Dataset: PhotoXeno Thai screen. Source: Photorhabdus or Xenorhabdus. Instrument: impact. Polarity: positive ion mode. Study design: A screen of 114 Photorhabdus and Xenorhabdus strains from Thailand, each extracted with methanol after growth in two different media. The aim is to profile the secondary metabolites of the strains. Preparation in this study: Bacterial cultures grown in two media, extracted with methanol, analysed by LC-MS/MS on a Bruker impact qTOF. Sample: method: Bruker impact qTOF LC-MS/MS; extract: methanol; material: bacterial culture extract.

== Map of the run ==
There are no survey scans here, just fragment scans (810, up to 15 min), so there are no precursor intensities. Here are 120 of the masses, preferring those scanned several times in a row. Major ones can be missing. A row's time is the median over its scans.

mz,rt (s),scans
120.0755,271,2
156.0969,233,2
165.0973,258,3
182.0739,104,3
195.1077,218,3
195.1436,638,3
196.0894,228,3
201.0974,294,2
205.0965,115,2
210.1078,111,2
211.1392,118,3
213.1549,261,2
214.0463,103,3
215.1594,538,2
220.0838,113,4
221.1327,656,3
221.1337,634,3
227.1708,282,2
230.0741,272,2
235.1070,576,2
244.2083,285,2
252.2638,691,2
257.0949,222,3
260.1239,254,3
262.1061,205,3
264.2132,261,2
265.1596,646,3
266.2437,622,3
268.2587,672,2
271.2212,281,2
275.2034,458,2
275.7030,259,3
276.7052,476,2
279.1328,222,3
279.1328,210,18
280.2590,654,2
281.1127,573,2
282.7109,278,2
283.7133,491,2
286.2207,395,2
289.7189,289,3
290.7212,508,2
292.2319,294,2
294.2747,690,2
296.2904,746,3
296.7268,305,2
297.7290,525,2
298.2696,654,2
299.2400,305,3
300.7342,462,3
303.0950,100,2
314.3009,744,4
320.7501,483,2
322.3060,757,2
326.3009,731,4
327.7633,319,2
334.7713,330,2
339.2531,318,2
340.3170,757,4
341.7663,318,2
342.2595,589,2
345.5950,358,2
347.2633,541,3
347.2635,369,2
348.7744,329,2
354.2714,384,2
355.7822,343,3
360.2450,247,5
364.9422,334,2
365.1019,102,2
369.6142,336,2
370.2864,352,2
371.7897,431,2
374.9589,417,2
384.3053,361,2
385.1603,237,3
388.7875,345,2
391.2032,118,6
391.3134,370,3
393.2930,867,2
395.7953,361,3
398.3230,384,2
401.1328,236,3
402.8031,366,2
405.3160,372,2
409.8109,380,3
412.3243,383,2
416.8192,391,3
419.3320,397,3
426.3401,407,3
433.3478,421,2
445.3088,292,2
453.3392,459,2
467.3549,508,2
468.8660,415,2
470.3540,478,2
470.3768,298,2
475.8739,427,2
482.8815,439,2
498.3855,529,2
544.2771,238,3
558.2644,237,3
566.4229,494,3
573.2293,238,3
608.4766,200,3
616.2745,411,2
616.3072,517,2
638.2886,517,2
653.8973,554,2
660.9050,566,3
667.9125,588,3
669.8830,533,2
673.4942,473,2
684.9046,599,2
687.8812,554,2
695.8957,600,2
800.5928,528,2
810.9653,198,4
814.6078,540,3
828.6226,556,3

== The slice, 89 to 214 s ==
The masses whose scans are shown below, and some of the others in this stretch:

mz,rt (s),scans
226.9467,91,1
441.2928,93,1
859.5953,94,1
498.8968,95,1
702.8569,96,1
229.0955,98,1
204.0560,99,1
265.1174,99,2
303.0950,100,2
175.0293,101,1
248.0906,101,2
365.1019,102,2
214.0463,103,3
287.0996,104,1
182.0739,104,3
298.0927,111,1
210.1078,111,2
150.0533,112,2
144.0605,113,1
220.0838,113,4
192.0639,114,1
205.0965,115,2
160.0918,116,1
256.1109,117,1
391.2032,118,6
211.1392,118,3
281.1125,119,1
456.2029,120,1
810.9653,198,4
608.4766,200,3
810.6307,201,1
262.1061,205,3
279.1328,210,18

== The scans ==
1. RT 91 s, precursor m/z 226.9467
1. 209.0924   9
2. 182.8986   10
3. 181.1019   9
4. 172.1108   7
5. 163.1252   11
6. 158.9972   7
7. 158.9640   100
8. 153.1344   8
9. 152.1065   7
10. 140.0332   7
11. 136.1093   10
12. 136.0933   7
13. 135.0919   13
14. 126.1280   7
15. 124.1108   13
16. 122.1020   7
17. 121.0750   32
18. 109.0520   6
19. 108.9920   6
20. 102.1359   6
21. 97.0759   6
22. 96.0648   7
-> Not annotated.

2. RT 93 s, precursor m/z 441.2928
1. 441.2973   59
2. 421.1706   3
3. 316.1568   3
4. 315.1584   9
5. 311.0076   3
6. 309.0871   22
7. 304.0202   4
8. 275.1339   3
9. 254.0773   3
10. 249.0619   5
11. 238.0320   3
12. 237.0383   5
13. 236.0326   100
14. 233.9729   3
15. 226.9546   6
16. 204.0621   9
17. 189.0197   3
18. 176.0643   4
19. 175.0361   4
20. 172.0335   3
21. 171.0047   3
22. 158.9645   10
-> Best ion formula, uncertain: C26H42NaO4+. This spectrum alone may not be enough to confirm it. Much of the strong signal is not assigned to this ion.

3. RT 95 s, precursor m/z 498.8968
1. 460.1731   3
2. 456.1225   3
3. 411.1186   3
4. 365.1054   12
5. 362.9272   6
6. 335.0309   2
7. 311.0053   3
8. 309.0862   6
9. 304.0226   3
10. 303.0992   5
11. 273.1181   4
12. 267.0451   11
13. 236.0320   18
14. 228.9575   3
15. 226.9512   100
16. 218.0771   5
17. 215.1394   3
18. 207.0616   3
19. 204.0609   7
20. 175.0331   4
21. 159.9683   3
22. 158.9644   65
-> Reads as salt cluster ion. This scan alone may not settle the call.

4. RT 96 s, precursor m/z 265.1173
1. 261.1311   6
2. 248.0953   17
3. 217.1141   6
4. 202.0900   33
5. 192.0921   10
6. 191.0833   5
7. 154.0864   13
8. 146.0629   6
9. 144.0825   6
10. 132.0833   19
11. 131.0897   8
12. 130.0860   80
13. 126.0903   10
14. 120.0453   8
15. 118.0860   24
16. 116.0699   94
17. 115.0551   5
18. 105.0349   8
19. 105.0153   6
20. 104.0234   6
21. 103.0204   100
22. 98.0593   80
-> Fragments with one fitting formula: 118.0860 C5H12NO2+, 116.0699 C5H10NO2+.

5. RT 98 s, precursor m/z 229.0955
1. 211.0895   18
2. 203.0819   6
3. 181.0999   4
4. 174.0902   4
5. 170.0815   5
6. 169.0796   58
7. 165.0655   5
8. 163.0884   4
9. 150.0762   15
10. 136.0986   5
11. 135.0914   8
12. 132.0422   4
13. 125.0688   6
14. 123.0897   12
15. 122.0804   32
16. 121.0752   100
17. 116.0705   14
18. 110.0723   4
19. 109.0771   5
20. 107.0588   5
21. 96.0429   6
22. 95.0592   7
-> Best ion formula, uncertain: C13H13N2O2+.

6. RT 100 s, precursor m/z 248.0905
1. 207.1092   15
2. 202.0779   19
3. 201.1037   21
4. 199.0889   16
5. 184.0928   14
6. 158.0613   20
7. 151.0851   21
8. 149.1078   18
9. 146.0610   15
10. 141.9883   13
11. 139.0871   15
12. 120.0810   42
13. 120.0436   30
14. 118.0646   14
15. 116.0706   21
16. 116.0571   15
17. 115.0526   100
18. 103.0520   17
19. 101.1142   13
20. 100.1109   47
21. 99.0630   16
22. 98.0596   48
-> Best ion formula, uncertain: C13H14NO4+.

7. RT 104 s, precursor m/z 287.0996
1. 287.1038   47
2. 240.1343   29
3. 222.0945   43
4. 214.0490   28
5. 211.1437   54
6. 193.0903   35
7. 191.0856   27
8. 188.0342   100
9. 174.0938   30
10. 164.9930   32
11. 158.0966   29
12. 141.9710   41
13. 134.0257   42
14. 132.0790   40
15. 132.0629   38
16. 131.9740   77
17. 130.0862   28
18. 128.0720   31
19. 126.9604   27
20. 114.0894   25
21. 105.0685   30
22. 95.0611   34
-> Fragments with one fitting formula: 132.0629 C5H10NO3+, 95.0611 C5H7N2+.

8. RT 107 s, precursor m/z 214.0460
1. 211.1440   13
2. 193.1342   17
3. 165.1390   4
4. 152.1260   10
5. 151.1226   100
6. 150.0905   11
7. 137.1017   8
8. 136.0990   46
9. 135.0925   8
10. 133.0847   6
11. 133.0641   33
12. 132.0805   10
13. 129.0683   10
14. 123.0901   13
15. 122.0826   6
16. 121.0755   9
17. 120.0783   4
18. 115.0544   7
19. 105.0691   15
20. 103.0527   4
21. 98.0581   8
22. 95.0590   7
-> Best ion formula, uncertain: C10H9NNaO3+. This ion alone may not settle the call. Much of the strong signal is not assigned to this ion.

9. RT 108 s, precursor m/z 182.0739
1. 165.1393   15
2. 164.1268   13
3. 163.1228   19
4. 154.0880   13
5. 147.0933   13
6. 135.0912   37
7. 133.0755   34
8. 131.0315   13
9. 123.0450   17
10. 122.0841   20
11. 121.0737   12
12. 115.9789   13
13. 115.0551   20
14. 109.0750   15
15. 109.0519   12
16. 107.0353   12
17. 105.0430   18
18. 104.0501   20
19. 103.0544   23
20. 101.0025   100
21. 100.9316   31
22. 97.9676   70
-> No annotation.

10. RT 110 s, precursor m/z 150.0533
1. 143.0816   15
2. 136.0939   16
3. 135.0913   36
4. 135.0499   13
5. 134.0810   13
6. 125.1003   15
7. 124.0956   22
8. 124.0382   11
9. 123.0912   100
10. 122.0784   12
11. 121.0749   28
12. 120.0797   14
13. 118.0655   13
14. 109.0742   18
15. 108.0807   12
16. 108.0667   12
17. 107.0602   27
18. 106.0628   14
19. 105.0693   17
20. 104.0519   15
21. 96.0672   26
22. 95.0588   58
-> Best ion formula, uncertain: C8H8NO2+. This scan alone may not settle the call. Much of the strong signal is not assigned to this ion.

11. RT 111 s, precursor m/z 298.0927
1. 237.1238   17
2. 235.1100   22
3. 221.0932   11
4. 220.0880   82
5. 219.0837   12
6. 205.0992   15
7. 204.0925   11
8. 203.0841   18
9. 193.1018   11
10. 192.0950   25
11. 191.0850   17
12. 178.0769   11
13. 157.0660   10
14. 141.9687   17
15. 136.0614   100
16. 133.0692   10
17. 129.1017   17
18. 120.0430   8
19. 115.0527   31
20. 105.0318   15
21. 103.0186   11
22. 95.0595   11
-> Best ion formula, uncertain: C11H16N5O3S+. This scan alone may not settle the call.
Assigned peaks: 95.0595 = C5H7N2+; 105.0318 = C7H5O+; 120.0430 = C7H6NO+; 133.0692 = C6H13OS+; 136.0614 = C5H6N5+; 141.9687 = C3N3O2S+; 203.0841 = C8H15N2O2S+
Ranked candidates for C11H15N5O3S [M+H]+: 5'-methylthioadenosine, CSCC1OC(n2cnc3c(N)ncnc32)C(O)C1O: 0.17; none of these: 0.83

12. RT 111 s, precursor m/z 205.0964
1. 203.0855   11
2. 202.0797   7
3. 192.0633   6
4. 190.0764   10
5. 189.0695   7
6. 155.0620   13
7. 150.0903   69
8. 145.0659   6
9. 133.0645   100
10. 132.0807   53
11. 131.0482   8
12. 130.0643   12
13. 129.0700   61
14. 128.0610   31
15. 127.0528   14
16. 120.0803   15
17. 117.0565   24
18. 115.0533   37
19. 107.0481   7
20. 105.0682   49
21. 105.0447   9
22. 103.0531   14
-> C11H13N2O2+; most likely C11H12N2O2 as [M+H]+. No structure assigned.
Assigned peaks: 103.0531 = C8H7+; 105.0447 = C6H5N2+; 105.0682 = C8H9+; 107.0481 = C7H7O+; 115.0533 = C9H7+; 120.0803 = C8H10N+; 127.0528 = C10H7+; 129.0700 = C10H9+; 130.0643 = C9H8N+; 131.0482 = C9H7O+; 132.0807 = C9H10N+; 133.0645 = C9H9O+; 145.0659 = C10H9O+; 150.0903 = C9H12NO+

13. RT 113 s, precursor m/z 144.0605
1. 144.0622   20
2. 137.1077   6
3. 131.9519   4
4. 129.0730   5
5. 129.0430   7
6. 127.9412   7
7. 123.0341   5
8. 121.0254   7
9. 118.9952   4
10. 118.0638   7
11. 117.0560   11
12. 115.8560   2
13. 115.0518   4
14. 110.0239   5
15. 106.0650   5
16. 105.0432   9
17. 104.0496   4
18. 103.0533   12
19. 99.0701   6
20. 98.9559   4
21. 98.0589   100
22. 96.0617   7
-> No confident match or formula.

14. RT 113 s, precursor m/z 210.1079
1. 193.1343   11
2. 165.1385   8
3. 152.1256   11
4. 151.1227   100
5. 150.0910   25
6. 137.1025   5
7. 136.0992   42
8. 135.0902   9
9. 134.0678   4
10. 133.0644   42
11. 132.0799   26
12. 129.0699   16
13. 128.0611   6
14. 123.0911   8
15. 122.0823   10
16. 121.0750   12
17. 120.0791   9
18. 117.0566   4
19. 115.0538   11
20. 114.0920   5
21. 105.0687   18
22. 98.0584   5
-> Fragments with one fitting formula: 151.1227 C9H15N2+.

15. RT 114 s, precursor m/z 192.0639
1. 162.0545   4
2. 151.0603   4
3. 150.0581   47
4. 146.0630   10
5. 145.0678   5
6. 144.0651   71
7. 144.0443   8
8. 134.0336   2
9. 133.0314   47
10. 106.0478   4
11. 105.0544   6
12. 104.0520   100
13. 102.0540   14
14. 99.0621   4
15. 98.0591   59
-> The ion is C10H10NO3+. This scan alone may not settle the call. Much of the strong signal is not assigned to this ion.

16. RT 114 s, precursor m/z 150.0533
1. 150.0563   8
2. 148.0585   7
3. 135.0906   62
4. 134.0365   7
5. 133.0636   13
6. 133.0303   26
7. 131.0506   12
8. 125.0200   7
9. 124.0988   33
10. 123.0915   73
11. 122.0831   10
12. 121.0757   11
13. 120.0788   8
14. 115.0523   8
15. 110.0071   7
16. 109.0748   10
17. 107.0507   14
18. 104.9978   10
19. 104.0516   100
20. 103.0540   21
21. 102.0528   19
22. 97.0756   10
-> Best ion formula, uncertain: C8H8NO2+. Much of the strong signal is not assigned to this ion.

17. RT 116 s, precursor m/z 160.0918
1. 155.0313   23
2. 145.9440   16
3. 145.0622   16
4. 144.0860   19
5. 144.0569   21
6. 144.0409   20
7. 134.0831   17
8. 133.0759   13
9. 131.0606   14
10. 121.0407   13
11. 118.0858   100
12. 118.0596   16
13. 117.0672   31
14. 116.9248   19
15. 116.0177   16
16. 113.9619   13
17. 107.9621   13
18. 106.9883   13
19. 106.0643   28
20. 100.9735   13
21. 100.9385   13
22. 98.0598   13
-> No annotation.

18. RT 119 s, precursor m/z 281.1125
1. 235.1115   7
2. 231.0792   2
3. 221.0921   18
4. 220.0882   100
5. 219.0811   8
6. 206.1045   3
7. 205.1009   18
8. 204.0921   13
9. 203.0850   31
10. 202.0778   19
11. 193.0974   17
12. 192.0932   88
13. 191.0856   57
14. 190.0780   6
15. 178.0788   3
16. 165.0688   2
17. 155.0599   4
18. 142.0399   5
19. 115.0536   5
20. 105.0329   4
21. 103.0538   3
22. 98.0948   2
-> Best ion formula, uncertain: C13H17N2O5+. This scan alone may not settle the call. Much of the strong signal is not assigned to this ion.

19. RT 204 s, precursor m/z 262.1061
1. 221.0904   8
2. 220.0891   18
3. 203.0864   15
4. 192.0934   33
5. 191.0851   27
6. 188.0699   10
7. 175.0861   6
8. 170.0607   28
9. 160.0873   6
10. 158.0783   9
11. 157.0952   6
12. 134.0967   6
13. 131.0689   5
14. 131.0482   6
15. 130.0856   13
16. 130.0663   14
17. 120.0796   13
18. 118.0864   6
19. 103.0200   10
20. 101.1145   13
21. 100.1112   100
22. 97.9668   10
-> Neutral losses: C5H8O4 to 130.0663. Fragments with one fitting formula: 118.0864 C5H12NO2+, 100.1112 C6H14N+.

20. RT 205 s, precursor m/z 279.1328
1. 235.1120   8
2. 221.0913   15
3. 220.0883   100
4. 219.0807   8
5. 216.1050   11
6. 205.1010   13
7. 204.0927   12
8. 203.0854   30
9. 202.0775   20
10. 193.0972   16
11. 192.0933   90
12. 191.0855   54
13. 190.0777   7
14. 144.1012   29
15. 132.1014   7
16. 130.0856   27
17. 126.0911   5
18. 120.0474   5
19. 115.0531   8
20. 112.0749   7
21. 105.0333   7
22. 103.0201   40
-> Candidate ion formulas, none certain: C11H23N2O4S+ 0.30.

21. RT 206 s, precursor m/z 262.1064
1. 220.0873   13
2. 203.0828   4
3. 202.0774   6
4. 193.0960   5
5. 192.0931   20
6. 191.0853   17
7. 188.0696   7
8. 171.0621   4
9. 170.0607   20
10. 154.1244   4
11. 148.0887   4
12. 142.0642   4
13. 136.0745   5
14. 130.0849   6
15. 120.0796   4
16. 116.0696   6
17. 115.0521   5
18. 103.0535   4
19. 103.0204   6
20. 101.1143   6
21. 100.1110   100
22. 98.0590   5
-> Candidate ion formulas, none certain: C14H16NO4+ 0.57. Assuming C14H16NO4+: assigned ions: 188.0696 C11H10NO2+, 170.0607 C11H8NO+, 142.0642 C10H8N+, 136.0745 C8H10NO+, 130.0849 C6H12NO2+, 120.0796 C8H10N+, 116.0696 C5H10NO2+, 115.0521 C9H7+, 103.0535 C8H7+, 98.0590 C5H8NO+.

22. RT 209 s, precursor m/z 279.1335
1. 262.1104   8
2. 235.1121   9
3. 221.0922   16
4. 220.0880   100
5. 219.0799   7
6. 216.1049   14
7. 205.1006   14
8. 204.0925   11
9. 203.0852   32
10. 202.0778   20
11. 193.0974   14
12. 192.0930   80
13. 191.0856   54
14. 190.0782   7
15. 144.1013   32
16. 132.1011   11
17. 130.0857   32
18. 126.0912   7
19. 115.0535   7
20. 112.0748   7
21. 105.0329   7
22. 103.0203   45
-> Candidate ion formulas, none certain: C11H23N2O4S+ 0.46.

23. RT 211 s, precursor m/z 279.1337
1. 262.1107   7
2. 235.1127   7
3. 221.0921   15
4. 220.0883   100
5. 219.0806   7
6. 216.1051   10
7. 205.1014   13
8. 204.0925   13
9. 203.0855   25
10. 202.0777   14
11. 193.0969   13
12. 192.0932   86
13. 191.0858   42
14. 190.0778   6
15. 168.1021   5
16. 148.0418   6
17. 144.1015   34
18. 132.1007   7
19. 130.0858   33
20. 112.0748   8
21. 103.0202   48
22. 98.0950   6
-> Candidate ion formulas, none certain: C11H23N2O4S+ 0.55. If right, neutral C11H22N2O4S, [M+H]+. Assuming C11H23N2O4S+: fragment formulas: 262.1107 C11H20NO4S+, 219.0806 C8H15N2O3S+, 216.1051 C10H18NO2S+, 205.1014 C8H17N2O2S+, 203.0855 C8H15N2O2S+, 191.0858 C7H15N2O2S+, 168.1021 C9H14NO2+, 148.0418 C5H10NO2S+, 144.1015 C7H14NO2+, 132.1007 C6H14NO2+, 130.0858 C6H12NO2+, 112.0748 C6H10NO+, 103.0202 C4H7OS+, 98.0950 C6H12N+.

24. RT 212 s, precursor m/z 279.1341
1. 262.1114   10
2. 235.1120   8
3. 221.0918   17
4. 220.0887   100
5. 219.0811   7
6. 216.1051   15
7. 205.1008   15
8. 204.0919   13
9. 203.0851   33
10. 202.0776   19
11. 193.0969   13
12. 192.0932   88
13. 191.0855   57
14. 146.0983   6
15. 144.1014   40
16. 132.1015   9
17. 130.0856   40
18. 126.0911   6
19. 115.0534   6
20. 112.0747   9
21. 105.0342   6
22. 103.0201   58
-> Candidate ion formulas, none certain: C11H23N2O4S+ 0.55. If right, neutral C11H22N2O4S, [M+H]+. Assuming C11H23N2O4S+: assigned product ions: 262.1114 C11H20NO4S+, 235.1120 C9H19N2O3S+, 219.0811 C8H15N2O3S+, 216.1051 C10H18NO2S+, 205.1008 C8H17N2O2S+, 203.0851 C8H15N2O2S+, 191.0855 C7H15N2O2S+, 146.0983 C7H16NS+, 144.1014 C7H14NO2+, 132.1015 C6H14NO2+, 130.0856 C6H12NO2+, 126.0911 C7H12NO+, 115.0534 C9H7+, 112.0747 C6H10NO+, 105.0342 C7H5O+, 103.0201 C4H7OS+.

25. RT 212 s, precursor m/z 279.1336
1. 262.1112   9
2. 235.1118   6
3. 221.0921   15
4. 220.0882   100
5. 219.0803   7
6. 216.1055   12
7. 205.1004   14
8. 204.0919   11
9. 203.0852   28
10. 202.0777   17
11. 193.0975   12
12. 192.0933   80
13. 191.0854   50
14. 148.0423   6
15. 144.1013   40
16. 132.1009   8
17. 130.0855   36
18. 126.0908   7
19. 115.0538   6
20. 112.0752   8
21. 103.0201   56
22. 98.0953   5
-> Fragments with one fitting formula: 98.0953 C6H12N+. Candidate ion formulas, none certain: C11H23N2O4S+ 0.30.

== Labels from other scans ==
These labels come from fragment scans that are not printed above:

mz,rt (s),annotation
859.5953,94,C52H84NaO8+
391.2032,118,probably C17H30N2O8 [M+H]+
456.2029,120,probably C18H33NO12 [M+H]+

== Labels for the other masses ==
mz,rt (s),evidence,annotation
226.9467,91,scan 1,not assigned
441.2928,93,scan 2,tentatively C26H42NaO4+ (the spectrum may be mixed)
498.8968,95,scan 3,probably a salt cluster ion
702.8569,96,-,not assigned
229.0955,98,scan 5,tentatively C13H13N2O2+
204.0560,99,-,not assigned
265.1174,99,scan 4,not assigned
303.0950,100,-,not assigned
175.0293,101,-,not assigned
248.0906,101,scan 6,tentatively C13H14NO4+
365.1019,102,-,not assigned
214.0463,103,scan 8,tentatively C10H9NNaO3+ (the spectrum may be mixed)
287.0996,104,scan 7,not assigned
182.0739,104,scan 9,not assigned
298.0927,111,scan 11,tentatively C11H16N5O3S+
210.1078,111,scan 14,not assigned
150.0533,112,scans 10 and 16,tentatively C8H8NO2+ (the spectrum may be mixed)
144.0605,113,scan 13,not assigned
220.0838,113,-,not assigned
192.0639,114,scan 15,probably C10H10NO3+ (the spectrum may be mixed)
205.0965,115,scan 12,probably C11H12N2O2 [M+H]+
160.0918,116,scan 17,not assigned
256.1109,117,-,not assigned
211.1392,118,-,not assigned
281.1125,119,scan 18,tentatively C13H17N2O5+ (the spectrum may be mixed)
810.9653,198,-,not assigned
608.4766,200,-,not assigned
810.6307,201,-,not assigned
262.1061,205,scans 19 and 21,not assigned
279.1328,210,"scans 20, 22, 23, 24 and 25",not assigned